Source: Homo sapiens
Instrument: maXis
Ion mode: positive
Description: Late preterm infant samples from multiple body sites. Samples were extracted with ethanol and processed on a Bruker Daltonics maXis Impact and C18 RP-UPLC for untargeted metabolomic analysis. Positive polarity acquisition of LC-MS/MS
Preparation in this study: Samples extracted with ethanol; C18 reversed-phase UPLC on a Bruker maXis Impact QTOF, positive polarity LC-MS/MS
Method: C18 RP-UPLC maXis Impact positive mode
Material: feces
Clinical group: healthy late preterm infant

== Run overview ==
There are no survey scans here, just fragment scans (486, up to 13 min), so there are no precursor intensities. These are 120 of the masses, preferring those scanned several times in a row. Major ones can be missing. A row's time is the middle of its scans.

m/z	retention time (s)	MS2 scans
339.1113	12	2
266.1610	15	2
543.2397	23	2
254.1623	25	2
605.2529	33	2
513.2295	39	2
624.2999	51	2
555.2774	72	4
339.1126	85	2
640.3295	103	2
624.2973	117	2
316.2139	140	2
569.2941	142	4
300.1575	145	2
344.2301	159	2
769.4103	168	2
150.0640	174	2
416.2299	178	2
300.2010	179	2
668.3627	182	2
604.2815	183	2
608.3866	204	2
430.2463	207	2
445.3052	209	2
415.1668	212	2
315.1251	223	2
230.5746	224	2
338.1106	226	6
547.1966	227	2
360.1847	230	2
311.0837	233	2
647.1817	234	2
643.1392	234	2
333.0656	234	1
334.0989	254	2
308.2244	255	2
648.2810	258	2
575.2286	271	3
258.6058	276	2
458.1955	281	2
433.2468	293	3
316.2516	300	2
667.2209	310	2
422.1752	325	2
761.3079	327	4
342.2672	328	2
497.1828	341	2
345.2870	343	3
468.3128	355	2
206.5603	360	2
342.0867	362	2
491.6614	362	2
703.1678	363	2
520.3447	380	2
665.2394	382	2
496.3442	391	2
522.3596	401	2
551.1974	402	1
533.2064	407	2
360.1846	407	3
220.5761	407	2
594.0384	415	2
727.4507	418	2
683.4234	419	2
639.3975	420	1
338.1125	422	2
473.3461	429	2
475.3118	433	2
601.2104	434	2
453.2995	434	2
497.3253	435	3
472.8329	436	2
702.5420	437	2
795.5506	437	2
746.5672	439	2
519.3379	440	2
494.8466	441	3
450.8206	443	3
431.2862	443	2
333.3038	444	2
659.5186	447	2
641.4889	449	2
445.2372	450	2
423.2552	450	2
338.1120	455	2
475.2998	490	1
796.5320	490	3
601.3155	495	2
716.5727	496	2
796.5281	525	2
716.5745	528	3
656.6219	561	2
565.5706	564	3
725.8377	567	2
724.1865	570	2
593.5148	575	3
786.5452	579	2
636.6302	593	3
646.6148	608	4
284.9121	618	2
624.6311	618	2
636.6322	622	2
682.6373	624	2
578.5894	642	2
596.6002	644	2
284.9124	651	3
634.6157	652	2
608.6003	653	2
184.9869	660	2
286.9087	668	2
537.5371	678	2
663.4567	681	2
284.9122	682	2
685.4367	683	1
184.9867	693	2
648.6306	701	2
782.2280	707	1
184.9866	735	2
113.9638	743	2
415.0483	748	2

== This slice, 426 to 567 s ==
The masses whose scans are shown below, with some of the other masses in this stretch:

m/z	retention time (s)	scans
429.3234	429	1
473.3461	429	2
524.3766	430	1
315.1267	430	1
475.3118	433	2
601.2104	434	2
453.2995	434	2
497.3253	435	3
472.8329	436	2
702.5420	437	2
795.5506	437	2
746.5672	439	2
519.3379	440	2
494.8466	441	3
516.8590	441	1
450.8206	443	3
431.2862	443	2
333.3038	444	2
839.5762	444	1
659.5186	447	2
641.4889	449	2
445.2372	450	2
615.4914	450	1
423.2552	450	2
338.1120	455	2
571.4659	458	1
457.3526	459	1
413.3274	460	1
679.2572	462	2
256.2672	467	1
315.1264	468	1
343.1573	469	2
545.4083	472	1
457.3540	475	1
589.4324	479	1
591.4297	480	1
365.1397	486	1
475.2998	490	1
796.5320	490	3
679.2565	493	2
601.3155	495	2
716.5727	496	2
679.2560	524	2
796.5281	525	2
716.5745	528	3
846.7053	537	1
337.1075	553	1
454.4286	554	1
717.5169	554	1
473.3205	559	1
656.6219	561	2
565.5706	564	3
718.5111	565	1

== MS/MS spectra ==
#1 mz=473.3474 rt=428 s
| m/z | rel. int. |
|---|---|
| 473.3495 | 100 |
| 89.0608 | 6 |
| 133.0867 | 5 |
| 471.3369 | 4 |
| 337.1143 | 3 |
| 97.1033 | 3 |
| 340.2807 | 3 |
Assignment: [M+H]+ of C26H48O7; best candidate, uncertain: 2,2-dicyclohexyl-1,4,7,10,13,16,19-heptaoxacyclohenicosane, C1CCC(C2(C3CCCCC3)COCCOCCOCCOCCOCCOCCO2)CC1. This scan alone may not settle the call.
Ranked candidates for C26H48O7 [M+H]+: 2,2-dicyclohexyl-1,4,7,10,13,16,19-heptaoxacyclohenicosane, C1CCC(C2(C3CCCCC3)COCCOCCOCCOCCOCCOCCO2)CC1 (0.52); something else (0.48)
Fragment ions: 97.1033 C7H13+; 473.3495 C26H49O7+ (precursor)

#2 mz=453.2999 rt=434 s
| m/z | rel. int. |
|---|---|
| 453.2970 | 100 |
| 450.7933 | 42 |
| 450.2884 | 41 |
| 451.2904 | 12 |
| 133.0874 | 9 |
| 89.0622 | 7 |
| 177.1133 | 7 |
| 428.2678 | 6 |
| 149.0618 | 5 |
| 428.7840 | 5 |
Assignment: Tentative composition C27H42NaO4+. Another ion of the same compound would help confirm this.

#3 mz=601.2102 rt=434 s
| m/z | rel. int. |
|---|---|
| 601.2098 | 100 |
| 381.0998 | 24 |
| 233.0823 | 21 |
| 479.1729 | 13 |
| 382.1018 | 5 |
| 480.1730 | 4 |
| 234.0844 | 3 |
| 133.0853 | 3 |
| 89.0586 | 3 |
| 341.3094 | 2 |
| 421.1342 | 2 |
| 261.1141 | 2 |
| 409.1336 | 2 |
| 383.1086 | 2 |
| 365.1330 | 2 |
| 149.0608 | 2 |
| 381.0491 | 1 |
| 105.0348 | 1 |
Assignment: Low-mass fragments fit 89.0586 C4H9O2+. Formula candidates: C22H37N2O17+ 0.09.

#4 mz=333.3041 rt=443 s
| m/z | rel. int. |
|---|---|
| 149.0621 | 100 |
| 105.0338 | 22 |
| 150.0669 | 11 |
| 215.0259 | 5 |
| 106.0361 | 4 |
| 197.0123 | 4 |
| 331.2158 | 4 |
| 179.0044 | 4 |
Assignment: Tentative composition C19H41O4+. This scan alone may not settle the call. Some main peaks are unassigned, so the spectrum may be mixed.

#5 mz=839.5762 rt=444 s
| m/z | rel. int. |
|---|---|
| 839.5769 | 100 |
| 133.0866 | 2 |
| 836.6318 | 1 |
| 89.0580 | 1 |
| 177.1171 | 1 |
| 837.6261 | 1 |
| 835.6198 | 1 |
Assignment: Tentative composition C41H84NaO15+. This scan alone may not settle the call.

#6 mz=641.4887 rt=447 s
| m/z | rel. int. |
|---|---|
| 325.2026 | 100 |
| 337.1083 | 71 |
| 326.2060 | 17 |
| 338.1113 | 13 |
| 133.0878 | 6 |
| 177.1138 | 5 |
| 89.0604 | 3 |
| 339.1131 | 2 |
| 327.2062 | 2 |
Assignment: Composition C33H69O11+; not identified further. This scan alone may not settle the call.

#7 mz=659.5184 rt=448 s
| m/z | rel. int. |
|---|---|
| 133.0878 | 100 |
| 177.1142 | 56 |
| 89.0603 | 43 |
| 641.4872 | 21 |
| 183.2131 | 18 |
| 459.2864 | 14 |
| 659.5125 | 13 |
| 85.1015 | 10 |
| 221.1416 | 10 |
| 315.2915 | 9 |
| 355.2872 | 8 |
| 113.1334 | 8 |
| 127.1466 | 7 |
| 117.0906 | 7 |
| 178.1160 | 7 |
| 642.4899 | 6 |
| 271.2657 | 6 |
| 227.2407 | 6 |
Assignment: Low-mass fragments fit 113.1334 C8H17+, 89.0603 C4H9O2+, 85.1015 C6H13+. Possible markers: 89.0603 (polyethylene glycol unit). Formula candidates: C36H71N2O8+ 0.17.

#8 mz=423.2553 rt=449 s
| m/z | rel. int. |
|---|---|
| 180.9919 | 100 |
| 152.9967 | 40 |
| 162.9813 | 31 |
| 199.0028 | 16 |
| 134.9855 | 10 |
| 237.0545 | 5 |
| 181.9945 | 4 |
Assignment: [M+H]+ of C20H39O7P; best candidate, uncertain: dibutyl 2-dibutoxyphosphorylbutanedioate, CCCCOC(=O)CC(C(=O)OCCCC)P(=O)(OCCCC)OCCCC. This scan alone may not settle the call.
Ranked candidates for C20H39O7P [M+H]+: dibutyl 2-dibutoxyphosphorylbutanedioate, CCCCOC(=O)CC(C(=O)OCCCC)P(=O)(OCCCC)OCCCC (0.51); something else (0.49)
Fragment ions: 134.9855 C3H4O4P+; 152.9967 C3H6O5P+; 162.9813 C4H4O5P+; 180.9919 C4H6O6P+; 237.0545 C8H14O6P+

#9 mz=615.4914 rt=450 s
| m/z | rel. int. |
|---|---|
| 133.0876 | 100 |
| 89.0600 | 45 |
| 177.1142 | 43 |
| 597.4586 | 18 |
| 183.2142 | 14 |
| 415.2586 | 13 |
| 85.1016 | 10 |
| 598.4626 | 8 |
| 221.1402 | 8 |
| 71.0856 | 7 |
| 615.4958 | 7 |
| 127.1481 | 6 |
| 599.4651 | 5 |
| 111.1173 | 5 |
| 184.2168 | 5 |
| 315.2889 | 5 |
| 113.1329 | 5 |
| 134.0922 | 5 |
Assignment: Low-mass fragments fit 127.1481 C9H19+, 111.1173 C8H15+, 89.0600 C4H9O2+, 85.1016 C6H13+, 71.0856 C5H11+. Possible markers: 89.0600 (polyethylene glycol unit). Formula candidates: C34H67N2O7+ 0.40.

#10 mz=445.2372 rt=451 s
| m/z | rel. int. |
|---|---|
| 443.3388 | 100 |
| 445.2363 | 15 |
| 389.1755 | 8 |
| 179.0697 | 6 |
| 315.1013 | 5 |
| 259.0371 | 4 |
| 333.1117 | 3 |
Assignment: Elutes with scan 8, and together they fit one molecule, C20H39O7P, as [M+H]+ there and [M+Na]+ here. That would make the ion C20H39NaO7P+.

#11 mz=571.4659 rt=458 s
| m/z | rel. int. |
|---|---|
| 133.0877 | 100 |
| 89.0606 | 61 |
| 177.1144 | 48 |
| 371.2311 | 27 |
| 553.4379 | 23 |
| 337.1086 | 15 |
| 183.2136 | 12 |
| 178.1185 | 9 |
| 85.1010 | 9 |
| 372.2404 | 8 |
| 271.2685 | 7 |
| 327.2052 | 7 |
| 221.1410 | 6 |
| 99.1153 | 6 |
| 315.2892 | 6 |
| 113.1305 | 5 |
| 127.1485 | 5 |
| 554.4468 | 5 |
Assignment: Low-mass fragments fit 99.1153 C7H15+, 89.0606 C4H9O2+, 85.1010 C6H13+. Possible markers: 89.0606 (polyethylene glycol unit).

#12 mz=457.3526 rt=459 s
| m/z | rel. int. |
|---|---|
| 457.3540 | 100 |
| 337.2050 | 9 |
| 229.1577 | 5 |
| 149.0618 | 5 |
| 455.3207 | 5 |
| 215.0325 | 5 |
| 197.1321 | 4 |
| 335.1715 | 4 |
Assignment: Composition C24H50NaO6+; not identified further. Another ion of the same compound would help confirm this.

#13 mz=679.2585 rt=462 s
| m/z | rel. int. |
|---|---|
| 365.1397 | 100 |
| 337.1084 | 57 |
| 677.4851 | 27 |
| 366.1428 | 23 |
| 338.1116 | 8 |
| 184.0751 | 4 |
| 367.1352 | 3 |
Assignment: Formula candidates: C33H43O15+ 0.38.

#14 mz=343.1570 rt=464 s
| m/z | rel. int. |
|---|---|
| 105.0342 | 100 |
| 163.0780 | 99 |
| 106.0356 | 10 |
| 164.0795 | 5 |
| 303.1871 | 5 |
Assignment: Composition C20H23O5+; not identified further. This scan alone may not settle the call. Some main peaks are unassigned, so the spectrum may be mixed.

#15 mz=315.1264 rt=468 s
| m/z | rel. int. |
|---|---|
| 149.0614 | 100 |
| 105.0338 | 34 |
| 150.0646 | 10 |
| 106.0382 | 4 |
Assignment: [M+H]+ of C18H18O5; probably Diethylene glycol dibenzoate, O=C(OCCOCCOC(=O)c1ccccc1)c1ccccc1 or a near isomer.
Ranked candidates for C18H18O5 [M+H]+: Diethylene glycol dibenzoate, O=C(OCCOCCOC(=O)c1ccccc1)c1ccccc1 (0.45); something else (0.55)
Fragment ions: 105.0338 C7H5O+; 149.0614 C9H9O2+

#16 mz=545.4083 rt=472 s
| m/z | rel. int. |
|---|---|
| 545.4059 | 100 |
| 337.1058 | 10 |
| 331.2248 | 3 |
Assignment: Tentative composition C28H58NaO8+. Another ion of the same compound would help confirm this.

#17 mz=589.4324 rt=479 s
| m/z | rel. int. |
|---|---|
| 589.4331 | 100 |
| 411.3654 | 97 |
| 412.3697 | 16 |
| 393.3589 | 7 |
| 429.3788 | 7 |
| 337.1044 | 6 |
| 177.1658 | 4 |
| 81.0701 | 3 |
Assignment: Tentative composition C30H62NaO9+. Another ion of the same compound would help confirm this.
Fragment ions: 429.3788 C29H49O2+; 589.4331 C30H62NaO9+ (precursor)

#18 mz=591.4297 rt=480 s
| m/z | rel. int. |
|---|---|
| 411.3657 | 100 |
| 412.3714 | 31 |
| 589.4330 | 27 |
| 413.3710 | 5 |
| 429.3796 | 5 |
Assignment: Tentative composition C35H59O7+. This scan alone may not settle the call.
Ranked candidates for C35H58O7 [M+H]+: CCC(CCC(C)C1CCC2C3C(=O)C=C4CC(OC5OC(CO)C(O)C(O)C5O)CCC4(C)C3CCC12C)C(C)C (0.18); something else (0.82)
Fragment ions: 411.3657 C29H47O+

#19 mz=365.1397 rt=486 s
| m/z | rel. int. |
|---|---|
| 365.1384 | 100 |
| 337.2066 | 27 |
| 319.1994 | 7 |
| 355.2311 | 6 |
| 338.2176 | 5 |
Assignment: Tentative composition C20H22NaO5+. This scan alone may not settle the call.

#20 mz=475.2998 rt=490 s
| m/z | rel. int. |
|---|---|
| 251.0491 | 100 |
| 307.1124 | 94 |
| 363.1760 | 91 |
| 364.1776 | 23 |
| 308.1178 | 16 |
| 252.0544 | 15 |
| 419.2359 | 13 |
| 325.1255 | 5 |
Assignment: Likely formula C28H43O4P ([M+H]+, ion C28H44O4P+). Class: Organic phosphoric acids and derivatives.
Fragment ions: 307.1124 C16H20O4P+; 363.1760 C20H28O4P+; 419.2359 C24H36O4P+ (loss of C4H8)

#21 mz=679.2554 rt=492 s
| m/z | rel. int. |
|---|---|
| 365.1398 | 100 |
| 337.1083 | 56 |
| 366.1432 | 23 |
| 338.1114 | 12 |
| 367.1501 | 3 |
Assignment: Formula candidates: C40H39O10+ 0.17.

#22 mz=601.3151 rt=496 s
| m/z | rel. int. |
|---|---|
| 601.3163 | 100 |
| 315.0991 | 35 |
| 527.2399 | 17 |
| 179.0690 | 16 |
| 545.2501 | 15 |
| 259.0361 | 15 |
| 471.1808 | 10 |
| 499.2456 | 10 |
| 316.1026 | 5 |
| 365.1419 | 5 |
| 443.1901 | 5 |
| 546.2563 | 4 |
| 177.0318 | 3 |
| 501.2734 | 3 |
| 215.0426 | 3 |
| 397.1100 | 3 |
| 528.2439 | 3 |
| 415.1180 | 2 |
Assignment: Likely formula C28H51O10P ([M+Na]+, ion C28H51NaO10P+). This scan alone may not settle the call.
Fragment ions: 415.1180 C16H25NaO9P+; 471.1808 C20H33NaO9P+; 527.2399 C24H41NaO9P+ (loss of C4H10O); 545.2501 C24H43NaO10P+ (loss of C4H8); 601.3163 C28H51NaO10P+ (precursor)

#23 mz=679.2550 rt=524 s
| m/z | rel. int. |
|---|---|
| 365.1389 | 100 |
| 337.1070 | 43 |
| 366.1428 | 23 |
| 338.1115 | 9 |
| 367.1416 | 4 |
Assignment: Formula candidates: C40H39O10+ 0.22.

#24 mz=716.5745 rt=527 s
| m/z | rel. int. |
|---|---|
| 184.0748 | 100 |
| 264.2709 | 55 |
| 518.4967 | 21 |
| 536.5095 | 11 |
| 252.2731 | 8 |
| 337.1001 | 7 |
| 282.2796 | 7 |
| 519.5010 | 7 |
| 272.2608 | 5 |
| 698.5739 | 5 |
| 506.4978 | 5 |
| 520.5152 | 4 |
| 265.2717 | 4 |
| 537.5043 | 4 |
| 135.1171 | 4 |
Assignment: Precursor loses C6H12O6 to 536.5095. Formula candidates: C40H78NO9+ 0.11.

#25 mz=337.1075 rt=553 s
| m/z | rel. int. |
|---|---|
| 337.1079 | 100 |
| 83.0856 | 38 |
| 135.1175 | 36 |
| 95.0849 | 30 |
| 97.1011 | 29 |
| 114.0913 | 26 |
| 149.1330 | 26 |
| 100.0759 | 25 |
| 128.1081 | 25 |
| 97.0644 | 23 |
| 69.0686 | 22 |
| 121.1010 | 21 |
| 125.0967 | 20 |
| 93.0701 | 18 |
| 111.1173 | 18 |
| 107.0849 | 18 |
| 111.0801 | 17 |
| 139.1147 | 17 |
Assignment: Low-mass fragments fit 111.1173 C8H15+, 97.1011 C7H13+, 83.0856 C6H11+, 69.0686 C5H9+. Formula candidates: C12H21N2O7S+ 0.18.

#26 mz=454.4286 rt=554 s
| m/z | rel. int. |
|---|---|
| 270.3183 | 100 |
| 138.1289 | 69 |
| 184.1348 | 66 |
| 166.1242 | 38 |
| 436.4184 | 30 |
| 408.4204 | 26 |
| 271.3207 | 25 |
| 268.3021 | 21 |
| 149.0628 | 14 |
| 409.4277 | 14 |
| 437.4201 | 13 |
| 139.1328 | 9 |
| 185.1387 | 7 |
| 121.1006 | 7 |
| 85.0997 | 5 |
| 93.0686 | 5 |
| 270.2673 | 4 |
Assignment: Tentatively 10-(octadecylamino)-10-oxodecanoic acid, CCCCCCCCCCCCCCCCCCNC(=O)CCCCCCCCC(=O)O or a related isomer (C28H55NO3, [M+H]+). Class: Fatty Acyls.
Fragment ions: 85.0997 C6H13+; 93.0686 C7H9+; 121.1006 C9H13+; 138.1289 C9H16N+; 166.1242 C10H16NO+; 184.1348 C10H18NO2+; 268.3021 C18H38N+; 270.3183 C18H40N+; 408.4204 C27H54NO+ (loss of CH2O2); 436.4184 C28H54NO2+ (loss of H2O)

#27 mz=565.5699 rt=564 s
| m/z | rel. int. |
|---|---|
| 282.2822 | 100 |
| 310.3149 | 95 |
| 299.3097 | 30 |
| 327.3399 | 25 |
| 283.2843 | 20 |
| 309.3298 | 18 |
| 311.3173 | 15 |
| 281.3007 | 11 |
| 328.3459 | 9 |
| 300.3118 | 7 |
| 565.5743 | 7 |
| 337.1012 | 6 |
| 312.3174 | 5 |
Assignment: [M+H]+ of C36H72N2O2; probably N-[2-(hexadecanoylamino)ethyl]octadecanamide, CCCCCCCCCCCCCCCCCC(=O)NCCNC(=O)CCCCCCCCCCCCCCC or a near isomer. Class: Fatty Acyls.
Fragment ions: 282.2822 C18H36NO+; 299.3097 C18H39N2O+; 309.3298 C20H41N2+; 310.3149 C20H40NO+; 327.3399 C20H43N2O+; 565.5743 C36H73N2O2+ (precursor)

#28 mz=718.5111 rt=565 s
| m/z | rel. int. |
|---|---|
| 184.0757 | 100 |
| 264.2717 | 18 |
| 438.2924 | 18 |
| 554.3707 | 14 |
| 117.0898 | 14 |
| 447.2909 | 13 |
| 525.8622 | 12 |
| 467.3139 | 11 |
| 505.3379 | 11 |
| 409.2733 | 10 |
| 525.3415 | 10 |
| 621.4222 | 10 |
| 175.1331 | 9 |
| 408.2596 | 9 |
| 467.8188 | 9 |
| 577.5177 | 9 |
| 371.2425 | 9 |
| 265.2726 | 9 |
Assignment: Tentative composition C42H73NO6P+. Another ion of the same compound would help confirm this.
Fragment ions: 117.0898 C6H13O2+; 175.1331 C9H19O3+; 264.2717 C18H34N+; 447.2909 C23H44O6P+; 525.3415 C29H50O6P+

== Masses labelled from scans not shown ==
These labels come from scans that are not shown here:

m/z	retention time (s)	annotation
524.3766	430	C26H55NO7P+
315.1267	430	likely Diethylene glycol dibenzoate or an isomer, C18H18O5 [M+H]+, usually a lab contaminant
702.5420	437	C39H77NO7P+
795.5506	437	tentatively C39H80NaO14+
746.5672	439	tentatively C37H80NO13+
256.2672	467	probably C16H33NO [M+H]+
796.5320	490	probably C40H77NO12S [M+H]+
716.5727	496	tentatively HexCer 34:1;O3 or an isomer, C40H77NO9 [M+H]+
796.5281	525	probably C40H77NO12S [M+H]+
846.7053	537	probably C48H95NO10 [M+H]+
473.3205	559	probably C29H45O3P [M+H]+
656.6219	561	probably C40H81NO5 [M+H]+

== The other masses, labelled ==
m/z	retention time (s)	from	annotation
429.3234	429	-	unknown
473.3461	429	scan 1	tentatively 2,2-dicyclohexyl-1,4,7,10,13,16,19-heptaoxacyclohenicosane, C26H48O7 [M+H]+, usually a lab contaminant
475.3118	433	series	likely a PEG-type polymer or detergent, in a series with steps of C2H4O
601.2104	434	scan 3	unknown
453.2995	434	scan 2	tentatively C27H42NaO4+, in a PEG-type series, so probably a contaminant
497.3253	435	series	likely a PEG-type polymer or detergent, in a series with steps of C2H4O
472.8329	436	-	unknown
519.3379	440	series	likely a PEG-type polymer or detergent, in a series with steps of C2H4O
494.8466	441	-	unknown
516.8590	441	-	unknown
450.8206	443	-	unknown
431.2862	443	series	likely a PEG-type polymer or detergent, in a series with steps of C2H4O
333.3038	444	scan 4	tentatively C19H41O4+ (the spectrum may be mixed)
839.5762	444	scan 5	tentatively C41H84NaO15+
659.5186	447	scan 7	unknown
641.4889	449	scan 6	probably C33H69O11+
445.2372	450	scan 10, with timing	probably [M+Na]+ of the molecule that gives 423.2552 (tentatively dibutyl 2-dibutoxyphosphorylbutanedioate), usually a lab contaminant
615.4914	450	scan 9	unknown
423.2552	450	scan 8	tentatively dibutyl 2-dibutoxyphosphorylbutanedioate, C20H39O7P [M+H]+, usually a lab contaminant
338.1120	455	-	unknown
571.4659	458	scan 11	unknown
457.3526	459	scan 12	probably C24H50NaO6+
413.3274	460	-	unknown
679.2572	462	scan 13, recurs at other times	unknown (perhaps background, or a peak's tail)
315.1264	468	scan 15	likely Diethylene glycol dibenzoate or an isomer, C18H18O5 [M+H]+, usually a lab contaminant
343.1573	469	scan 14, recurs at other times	probably C20H23O5+ (the spectrum may be mixed) (perhaps background, or a peak's tail)
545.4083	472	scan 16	tentatively C28H58NaO8+
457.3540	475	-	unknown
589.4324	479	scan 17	tentatively C30H62NaO9+
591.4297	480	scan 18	tentatively C35H59O7+
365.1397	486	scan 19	tentatively C20H22NaO5+
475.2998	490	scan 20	probably C28H43O4P [M+H]+
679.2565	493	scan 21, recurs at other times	unknown (perhaps background, or a peak's tail)
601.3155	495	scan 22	probably C28H51O10P [M+Na]+
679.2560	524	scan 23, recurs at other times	unknown (perhaps background, or a peak's tail)
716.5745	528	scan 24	unknown
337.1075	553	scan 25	unknown
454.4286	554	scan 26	tentatively 10-(octadecylamino)-10-oxodecanoic acid or an isomer, C28H55NO3 [M+H]+, usually a lab contaminant
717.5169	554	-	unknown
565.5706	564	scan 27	likely N-[2-(hexadecanoylamino)ethyl]octadecanamide or an isomer, C36H72N2O2 [M+H]+, usually a lab contaminant
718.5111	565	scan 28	tentatively C42H73NO6P+

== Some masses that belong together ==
- At 450 s, 2 masses probably come from one molecule, tentatively dibutyl 2-dibutoxyphosphorylbutanedioate (C20H39O7P), usually a lab contaminant: 423.2552 [M+H]+ and 445.2372 [M+Na]+.